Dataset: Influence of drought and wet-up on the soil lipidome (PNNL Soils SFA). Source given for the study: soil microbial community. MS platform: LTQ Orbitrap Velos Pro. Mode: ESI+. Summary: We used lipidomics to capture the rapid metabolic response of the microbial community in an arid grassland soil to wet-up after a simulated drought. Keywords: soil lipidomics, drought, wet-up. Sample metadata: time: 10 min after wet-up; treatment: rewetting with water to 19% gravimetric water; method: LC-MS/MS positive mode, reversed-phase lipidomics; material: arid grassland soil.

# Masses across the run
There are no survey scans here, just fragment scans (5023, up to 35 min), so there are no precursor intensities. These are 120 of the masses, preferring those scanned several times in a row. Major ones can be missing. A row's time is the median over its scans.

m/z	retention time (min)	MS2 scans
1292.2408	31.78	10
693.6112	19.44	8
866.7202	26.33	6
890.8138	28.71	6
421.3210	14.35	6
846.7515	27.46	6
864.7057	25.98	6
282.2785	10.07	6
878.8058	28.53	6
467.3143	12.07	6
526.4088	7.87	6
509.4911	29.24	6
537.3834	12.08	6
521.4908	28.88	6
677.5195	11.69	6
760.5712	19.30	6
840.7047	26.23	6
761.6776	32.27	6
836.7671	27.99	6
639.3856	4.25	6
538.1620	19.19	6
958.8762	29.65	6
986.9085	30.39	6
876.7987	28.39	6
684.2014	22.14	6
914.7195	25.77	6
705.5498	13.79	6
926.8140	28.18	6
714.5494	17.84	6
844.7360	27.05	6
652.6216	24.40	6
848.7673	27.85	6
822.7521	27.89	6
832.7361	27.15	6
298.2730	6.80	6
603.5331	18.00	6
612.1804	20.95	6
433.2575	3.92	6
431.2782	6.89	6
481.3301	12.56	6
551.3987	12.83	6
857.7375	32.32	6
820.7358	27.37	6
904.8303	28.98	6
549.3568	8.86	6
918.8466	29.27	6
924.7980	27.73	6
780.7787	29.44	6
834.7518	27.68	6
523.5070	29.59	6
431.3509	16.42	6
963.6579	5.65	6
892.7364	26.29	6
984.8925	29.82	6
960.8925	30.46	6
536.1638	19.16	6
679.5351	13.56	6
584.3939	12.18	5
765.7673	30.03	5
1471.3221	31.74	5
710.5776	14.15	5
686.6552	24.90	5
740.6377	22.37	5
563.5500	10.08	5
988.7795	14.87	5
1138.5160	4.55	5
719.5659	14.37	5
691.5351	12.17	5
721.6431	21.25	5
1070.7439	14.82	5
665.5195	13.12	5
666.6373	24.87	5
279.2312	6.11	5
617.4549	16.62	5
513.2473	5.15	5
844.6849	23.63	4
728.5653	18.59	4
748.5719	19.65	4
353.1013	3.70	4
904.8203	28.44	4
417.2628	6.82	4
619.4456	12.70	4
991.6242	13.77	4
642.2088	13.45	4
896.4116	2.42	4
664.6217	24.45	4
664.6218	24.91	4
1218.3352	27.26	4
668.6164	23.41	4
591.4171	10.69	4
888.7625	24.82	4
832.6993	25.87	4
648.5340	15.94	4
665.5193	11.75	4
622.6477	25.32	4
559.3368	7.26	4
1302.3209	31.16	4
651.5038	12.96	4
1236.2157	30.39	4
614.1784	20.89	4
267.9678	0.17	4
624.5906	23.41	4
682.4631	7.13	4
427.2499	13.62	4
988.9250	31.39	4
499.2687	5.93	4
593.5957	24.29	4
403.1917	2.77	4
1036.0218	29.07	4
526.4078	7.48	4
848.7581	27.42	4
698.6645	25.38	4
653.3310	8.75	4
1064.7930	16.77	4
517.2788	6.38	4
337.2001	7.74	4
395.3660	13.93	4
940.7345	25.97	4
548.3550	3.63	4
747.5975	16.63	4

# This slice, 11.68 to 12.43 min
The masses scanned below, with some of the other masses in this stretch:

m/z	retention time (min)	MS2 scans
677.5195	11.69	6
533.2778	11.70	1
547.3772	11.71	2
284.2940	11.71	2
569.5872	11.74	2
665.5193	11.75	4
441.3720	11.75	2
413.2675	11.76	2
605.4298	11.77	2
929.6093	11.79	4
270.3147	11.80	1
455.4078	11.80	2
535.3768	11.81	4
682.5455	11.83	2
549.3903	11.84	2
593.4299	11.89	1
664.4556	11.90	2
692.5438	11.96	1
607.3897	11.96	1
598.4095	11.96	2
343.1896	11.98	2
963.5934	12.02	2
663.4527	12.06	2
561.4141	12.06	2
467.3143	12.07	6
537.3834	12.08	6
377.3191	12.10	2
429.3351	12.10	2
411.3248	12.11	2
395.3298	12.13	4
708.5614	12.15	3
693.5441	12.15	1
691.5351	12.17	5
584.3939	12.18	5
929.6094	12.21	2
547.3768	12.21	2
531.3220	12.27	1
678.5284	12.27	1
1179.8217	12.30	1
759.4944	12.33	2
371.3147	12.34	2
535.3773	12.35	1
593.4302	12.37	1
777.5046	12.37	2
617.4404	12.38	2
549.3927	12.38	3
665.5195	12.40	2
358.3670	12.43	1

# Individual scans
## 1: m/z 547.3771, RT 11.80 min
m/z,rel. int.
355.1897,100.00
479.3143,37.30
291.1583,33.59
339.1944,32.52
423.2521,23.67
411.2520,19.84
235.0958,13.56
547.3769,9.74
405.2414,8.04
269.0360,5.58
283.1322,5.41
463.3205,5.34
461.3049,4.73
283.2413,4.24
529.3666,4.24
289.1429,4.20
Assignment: Best ion formula, uncertain: C36H51O4+. Another ion of the same compound would help confirm this.
Peak formulas, by exact mass: 547.3769: C36H51O4+ precursor; 529.3666: C36H49O3+ (H2O lost); 479.3143: C31H43O4+ (C5H8 lost); 463.3205: C31H43O3+ (C5H8O lost); 461.3049: C31H41O3+ (C5H10O lost); 423.2521: C27H35O4+; 411.2520: C26H35O4+; 405.2414: C27H33O3+; 355.1897: C22H27O4+; 339.1944: C22H27O3+; 291.1583: C17H23O4+; 289.1429: C17H21O4+; 283.2413: C21H31+; 283.1322: C18H19O3+; 235.0958: C13H15O4+

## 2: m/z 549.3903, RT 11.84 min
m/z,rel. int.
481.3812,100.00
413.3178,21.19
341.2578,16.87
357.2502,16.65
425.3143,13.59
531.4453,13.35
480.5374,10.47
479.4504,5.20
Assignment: Best ion formula, uncertain: C36H53O4+. A better scan would help confirm this.

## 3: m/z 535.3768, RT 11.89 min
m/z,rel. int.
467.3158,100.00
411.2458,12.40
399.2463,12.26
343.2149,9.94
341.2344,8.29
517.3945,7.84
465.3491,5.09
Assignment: Best ion formula, uncertain: C35H51O4+. Likely class: Prenol lipids. A better scan would help confirm this.
Peak formulas, by exact mass: 467.3158: C30H43O4+ (C5H8 lost)

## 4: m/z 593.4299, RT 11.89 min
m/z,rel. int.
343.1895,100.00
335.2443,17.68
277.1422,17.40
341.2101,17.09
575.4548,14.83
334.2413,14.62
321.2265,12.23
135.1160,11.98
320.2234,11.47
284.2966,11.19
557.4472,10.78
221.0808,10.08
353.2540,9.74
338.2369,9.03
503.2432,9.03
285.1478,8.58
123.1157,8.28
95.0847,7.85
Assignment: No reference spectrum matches. No formula scored well. By mass alone: 135.1160 C10H15+, 95.0847 C7H11+.

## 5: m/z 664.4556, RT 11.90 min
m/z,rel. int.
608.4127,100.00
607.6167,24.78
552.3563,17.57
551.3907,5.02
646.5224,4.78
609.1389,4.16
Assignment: Best ion formula, uncertain: C42H64O4P+. The selected precursor is its M+1 isotope peak.

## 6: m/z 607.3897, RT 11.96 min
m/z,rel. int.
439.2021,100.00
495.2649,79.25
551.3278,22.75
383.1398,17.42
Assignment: C38H56O4P+; most likely C38H55O4P as [M+H]+. No structure assigned. Likely class: Organic phosphoric acids and derivatives.
Chance of each structure for C38H55O4P [M+H]+: CC(C)(C)c1ccc(OP(=O)(Oc2ccc(C(C)(C)C)cc2C(C)(C)C)Oc2ccc(C(C)(C)C)cc2C(C)(C)C)cc1 (in silico), p=16%; (2-tert-butylphenyl) bis(2,4-ditert-butylphenyl) phosphate, CC(C)(C)c1ccc(OP(=O)(Oc2ccccc2C(C)(C)C)Oc2ccc(C(C)(C)C)cc2C(C)(C)C)c(C(C)(C)C)c1, p=4%; none of these, p=80%
Peak formulas, by exact mass: 551.3278: C34H48O4P+ (C4H8 lost); 495.2649: C30H40O4P+; 439.2021: C26H32O4P+; 383.1398: C22H24O4P+

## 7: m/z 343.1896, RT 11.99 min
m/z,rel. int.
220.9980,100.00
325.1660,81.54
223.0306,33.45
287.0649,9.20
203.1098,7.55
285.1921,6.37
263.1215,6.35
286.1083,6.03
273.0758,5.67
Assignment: Composition C21H27O4+; not identified further. A better scan would help confirm this. Some main peaks are unassigned, so the spectrum may be mixed.

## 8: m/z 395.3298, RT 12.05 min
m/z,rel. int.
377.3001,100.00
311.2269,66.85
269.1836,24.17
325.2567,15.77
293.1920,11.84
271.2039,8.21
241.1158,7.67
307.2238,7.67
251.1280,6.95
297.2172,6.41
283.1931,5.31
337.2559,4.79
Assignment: Composition C28H43O+; not identified further. A better scan would help confirm this. Some main peaks are unassigned, so the spectrum may be mixed.

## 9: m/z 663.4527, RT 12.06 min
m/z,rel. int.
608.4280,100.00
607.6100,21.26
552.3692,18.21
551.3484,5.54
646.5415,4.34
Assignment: Composition C42H64O4P+; not identified further. A better scan would help confirm this.

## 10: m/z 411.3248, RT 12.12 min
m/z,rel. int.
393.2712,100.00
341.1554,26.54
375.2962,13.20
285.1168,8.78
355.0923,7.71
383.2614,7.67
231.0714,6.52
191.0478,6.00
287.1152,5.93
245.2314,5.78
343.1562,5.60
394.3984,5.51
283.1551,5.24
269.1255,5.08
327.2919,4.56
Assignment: Composition C28H43O2+; not identified further. Another ion of the same compound would help confirm this. Some main peaks are unassigned, so the spectrum may be mixed.

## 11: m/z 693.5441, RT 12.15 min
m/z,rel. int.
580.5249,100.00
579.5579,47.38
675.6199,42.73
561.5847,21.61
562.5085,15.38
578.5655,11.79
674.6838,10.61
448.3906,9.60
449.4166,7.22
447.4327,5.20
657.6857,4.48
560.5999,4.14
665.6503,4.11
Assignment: Likely inorganic or metal-containing ion.

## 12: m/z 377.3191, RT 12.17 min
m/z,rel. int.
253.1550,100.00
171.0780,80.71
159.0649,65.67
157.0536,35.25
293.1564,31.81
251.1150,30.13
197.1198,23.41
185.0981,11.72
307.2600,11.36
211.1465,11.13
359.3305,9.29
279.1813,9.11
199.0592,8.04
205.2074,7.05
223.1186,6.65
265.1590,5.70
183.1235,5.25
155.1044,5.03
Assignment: Best ion formula, uncertain: C28H41+. A better scan would help confirm this. Some main peaks are unassigned, so the spectrum may be mixed.

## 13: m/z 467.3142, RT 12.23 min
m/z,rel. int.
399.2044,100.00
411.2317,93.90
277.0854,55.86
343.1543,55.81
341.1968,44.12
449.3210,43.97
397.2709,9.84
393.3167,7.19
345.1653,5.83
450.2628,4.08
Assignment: Best ion formula, uncertain: C30H43O4+. A better scan would help confirm this. Some main peaks are unassigned, so the spectrum may be mixed.

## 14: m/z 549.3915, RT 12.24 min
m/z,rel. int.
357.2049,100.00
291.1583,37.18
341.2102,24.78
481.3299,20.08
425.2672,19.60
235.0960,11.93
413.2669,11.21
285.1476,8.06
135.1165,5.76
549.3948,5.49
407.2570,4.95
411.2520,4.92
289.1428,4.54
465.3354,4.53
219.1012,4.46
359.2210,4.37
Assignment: Best ion formula, uncertain: C36H53O4+.
Peak formulas, by exact mass: 549.3948: C36H53O4+ precursor; 481.3299: C31H45O4+ (C5H8 lost); 465.3354: C31H45O3+ (C5H8O lost); 425.2672: C27H37O4+; 413.2669: C26H37O4+; 411.2520: C26H35O4+; 407.2570: C27H35O3+; 359.2210: C22H31O4+; 357.2049: C22H29O4+; 341.2102: C22H29O3+; 291.1583: C17H23O4+; 289.1428: C17H21O4+; 285.1476: C18H21O3+; 235.0960: C13H15O4+; 219.1012: C13H15O3+; 135.1165: C10H15+

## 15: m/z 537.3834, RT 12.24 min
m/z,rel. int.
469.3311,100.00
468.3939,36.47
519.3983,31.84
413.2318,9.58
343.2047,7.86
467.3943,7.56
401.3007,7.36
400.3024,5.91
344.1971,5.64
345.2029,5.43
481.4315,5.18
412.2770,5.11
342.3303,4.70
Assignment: Best ion formula, uncertain: C35H51O4+. The selected precursor is its M+2 isotope peak.

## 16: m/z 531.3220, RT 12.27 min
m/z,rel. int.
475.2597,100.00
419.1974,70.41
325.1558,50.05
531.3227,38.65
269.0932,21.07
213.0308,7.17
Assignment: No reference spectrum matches. Formula candidates: C31H48O5P+ 0.88. Assuming C31H48O5P+: peaks explained: 475.2597 C27H40O5P+, 419.1974 C23H32O5P+, 325.1558 C17H26O4P+, 269.0932 C13H18O4P+, 213.0308 C9H10O4P+. Precursor loses C4H8 to 475.2597.

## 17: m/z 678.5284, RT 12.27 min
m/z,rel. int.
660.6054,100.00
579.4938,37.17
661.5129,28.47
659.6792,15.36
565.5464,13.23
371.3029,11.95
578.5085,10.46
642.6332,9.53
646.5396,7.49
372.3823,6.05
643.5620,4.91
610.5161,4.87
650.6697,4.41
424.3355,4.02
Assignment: Likely inorganic or metal-containing ion.

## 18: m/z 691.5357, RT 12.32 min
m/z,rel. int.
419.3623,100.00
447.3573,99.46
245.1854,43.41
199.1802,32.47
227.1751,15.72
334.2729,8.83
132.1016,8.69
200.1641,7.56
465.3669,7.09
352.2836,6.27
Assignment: Best ion formula, uncertain: C39H71N4O6+.
Peak formulas, by exact mass: 465.3669: C27H49N2O4+; 447.3573: C27H47N2O3+; 419.3623: C26H47N2O2+; 352.2836: C21H38NO3+; 334.2729: C21H36NO2+; 245.1854: C12H25N2O3+; 227.1751: C12H23N2O2+; 200.1641: C11H22NO2+; 199.1802: C11H23N2O+; 132.1016: C6H14NO2+

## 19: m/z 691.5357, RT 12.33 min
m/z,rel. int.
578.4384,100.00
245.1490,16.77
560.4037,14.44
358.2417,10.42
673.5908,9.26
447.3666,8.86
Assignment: Likely inorganic or metal-containing ion. A better scan would help confirm this.

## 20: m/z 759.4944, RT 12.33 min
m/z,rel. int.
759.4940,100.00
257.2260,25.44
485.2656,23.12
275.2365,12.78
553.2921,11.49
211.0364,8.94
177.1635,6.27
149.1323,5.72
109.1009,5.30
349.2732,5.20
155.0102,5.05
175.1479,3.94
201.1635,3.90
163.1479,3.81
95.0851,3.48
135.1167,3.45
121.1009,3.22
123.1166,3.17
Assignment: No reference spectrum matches. Formula candidates: C44H72O8P+ 0.31. By mass alone: 163.1479 C12H19+, 149.1323 C11H17+, 135.1167 C10H15+, 123.1166 C9H15+, 121.1009 C9H13+, 109.1009 C8H13+, 95.0851 C7H11+.

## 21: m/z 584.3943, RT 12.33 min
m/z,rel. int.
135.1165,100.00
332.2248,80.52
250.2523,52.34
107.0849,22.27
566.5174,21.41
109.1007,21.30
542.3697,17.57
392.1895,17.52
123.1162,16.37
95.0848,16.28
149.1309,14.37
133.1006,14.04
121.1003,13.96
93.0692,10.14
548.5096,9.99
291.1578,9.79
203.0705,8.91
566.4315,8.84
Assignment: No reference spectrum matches. No formula scored well. By mass alone: 135.1165 C10H15+, 133.1006 C10H13+, 123.1162 C9H15+, 121.1003 C9H13+, 109.1007 C8H13+, 107.0849 C8H11+, 95.0848 C7H11+, 93.0692 C7H9+.

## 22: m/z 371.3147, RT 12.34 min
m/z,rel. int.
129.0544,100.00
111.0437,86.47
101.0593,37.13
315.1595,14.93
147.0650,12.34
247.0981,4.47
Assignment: [M+H]+ of C22H42O4; best candidate, uncertain: Di(2-ethylhexyl) adipate, CCCCC(CC)COC(=O)CCCCC(=O)OCC(CC)CCCC. Likely class: Fatty Acyls.
Chance of each structure for C22H42O4 [M+H]+: Di(2-ethylhexyl) adipate, CCCCC(CC)COC(=O)CCCCC(=O)OCC(CC)CCCC, p=65%; Dioctyl adipate, CCCCCCCCOC(=O)CCCCC(=O)OCCCCCCCC, p=11%; none of these, p=24%
Peak formulas, by exact mass: 147.0650: C6H11O4+; 129.0544: C6H9O3+; 111.0437: C6H7O2+; 101.0593: C5H9O2+

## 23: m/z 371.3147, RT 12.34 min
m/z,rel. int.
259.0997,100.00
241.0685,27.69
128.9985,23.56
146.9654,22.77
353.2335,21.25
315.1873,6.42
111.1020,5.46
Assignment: Composition C22H43O4+; not identified further. A better scan would help confirm this. Some main peaks are unassigned, so the spectrum may be mixed.

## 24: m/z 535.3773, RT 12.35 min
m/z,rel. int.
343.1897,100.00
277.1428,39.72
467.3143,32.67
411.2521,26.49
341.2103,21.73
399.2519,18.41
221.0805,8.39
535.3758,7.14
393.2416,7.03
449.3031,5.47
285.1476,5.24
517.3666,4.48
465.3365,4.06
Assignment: Best ion formula, uncertain: C35H51O4+.
Peak formulas, by exact mass: 535.3758: C35H51O4+ precursor; 517.3666: C35H49O3+ (H2O lost); 467.3143: C30H43O4+ (C5H8 lost); 465.3365: C31H45O3+ (C4H6O lost); 449.3031: C30H41O3+ (C5H10O lost); 411.2521: C26H35O4+; 399.2519: C25H35O4+; 393.2416: C26H33O3+; 343.1897: C21H27O4+; 341.2103: C22H29O3+; 285.1476: C18H21O3+; 277.1428: C16H21O4+; 221.0805: C12H13O4+

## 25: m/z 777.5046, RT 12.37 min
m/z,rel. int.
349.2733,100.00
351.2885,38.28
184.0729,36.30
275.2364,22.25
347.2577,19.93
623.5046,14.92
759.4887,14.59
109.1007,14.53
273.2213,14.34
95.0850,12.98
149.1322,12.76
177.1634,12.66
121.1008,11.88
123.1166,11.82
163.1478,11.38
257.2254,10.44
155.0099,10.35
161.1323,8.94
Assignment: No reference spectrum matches. No formula scored well. By mass alone: 163.1478 C12H19+, 161.1323 C12H17+, 149.1322 C11H17+, 123.1166 C9H15+, 121.1008 C9H13+, 109.1007 C8H13+, 95.0850 C7H11+.

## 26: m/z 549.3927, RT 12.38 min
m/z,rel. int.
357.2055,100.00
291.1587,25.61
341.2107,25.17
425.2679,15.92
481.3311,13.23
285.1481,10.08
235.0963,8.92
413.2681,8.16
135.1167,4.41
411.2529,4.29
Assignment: Best ion formula, uncertain: C36H53O4+. Likely class: Prenol lipids.
Peak formulas, by exact mass: 481.3311: C31H45O4+ (C5H8 lost); 425.2679: C27H37O4+; 413.2681: C26H37O4+; 411.2529: C26H35O4+; 357.2055: C22H29O4+; 341.2107: C22H29O3+; 291.1587: C17H23O4+; 285.1481: C18H21O3+; 235.0963: C13H15O4+; 135.1167: C10H15+

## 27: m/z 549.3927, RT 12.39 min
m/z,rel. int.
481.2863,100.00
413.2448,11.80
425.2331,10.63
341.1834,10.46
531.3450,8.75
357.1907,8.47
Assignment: Best ion formula, uncertain: C36H53O4+. A better scan would help confirm this. Some main peaks are unassigned, so the spectrum may be mixed.

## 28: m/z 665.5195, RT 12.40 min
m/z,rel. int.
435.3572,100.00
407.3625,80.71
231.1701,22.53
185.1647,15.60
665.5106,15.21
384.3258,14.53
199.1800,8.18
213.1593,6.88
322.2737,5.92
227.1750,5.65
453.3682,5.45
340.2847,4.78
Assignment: C37H69N4O6+; most likely C37H68N4O6 as [M+H]+. No structure assigned.
Peak formulas, by exact mass: 453.3682: C26H49N2O4+; 435.3572: C26H47N2O3+; 407.3625: C25H47N2O2+; 384.3258: C26H42NO+; 340.2847: C20H38NO3+; 322.2737: C20H36NO2+; 231.1701: C11H23N2O3+; 227.1750: C12H23N2O2+; 213.1593: C11H21N2O2+; 199.1800: C11H23N2O+; 185.1647: C10H21N2O+

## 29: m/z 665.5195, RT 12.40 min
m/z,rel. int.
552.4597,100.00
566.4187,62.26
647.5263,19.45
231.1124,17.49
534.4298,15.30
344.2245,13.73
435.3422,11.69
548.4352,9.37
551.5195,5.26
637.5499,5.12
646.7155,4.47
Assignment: C37H69N4O6+; most likely C37H68N4O6 as [M+H]+. No structure assigned. A better scan would help confirm this.
Peak formulas, by exact mass: 552.4597: C33H62NO5+; 534.4298: C36H56NO2+; 435.3422: C22H47N2O6+; 344.2245: C24H28N2+•; 231.1124: C13H15N2O2+

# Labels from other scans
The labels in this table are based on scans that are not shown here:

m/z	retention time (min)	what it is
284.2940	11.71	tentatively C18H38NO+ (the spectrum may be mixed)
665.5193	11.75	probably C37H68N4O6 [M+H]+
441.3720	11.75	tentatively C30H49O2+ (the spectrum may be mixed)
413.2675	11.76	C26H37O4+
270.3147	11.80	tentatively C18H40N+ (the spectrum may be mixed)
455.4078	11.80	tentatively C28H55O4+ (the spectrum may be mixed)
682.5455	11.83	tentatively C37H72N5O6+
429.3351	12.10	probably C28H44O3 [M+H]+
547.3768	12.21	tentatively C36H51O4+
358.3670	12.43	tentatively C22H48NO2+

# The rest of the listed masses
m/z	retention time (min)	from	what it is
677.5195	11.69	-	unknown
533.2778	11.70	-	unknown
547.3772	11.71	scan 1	tentatively C36H51O4+
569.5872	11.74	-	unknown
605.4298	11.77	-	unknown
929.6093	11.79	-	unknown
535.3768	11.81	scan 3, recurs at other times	tentatively C35H51O4+ (perhaps background, or a peak's tail)
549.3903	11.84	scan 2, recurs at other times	tentatively C36H53O4+ (perhaps background, or a peak's tail)
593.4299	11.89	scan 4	unknown
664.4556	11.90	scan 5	perhaps an isotope peak of C42H64O4P+
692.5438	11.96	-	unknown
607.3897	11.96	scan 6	probably C38H55O4P [M+H]+
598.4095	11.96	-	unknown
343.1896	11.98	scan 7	probably C21H27O4+ (the spectrum may be mixed)
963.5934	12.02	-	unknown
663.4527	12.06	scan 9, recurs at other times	probably C42H64O4P+ (perhaps background, or a peak's tail)
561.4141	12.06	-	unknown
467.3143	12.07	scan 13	tentatively C30H43O4+ (the spectrum may be mixed)
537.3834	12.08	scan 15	perhaps an isotope peak of C35H51O4+
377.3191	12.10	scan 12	tentatively C28H41+ (the spectrum may be mixed)
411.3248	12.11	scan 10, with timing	probably [M+H-H2O]+ of the molecule that gives 429.3351 (C28H44O3)
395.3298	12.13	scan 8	probably C28H43O+ (the spectrum may be mixed)
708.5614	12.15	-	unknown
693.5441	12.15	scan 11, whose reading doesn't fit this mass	unknown
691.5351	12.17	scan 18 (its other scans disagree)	tentatively C39H71N4O6+
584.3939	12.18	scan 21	unknown
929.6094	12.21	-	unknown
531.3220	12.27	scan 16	unknown
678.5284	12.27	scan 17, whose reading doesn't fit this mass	unknown
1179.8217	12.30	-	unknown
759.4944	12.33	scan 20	unknown
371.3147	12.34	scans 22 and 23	tentatively Di(2-ethylhexyl) adipate, C22H42O4 [M+H]+, usually a lab contaminant
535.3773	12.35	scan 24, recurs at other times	tentatively C35H51O4+ (perhaps background, or a peak's tail)
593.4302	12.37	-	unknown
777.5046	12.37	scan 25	unknown
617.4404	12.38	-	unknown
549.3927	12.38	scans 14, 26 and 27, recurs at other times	tentatively C36H53O4+ (perhaps background, or a peak's tail)
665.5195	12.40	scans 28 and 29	probably C37H68N4O6 [M+H]+

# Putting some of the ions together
- At 12.10 min, 2 masses probably come from one molecule, C28H44O3: 429.3351 [M+H]+ and 411.3248 [M+H-H2O]+.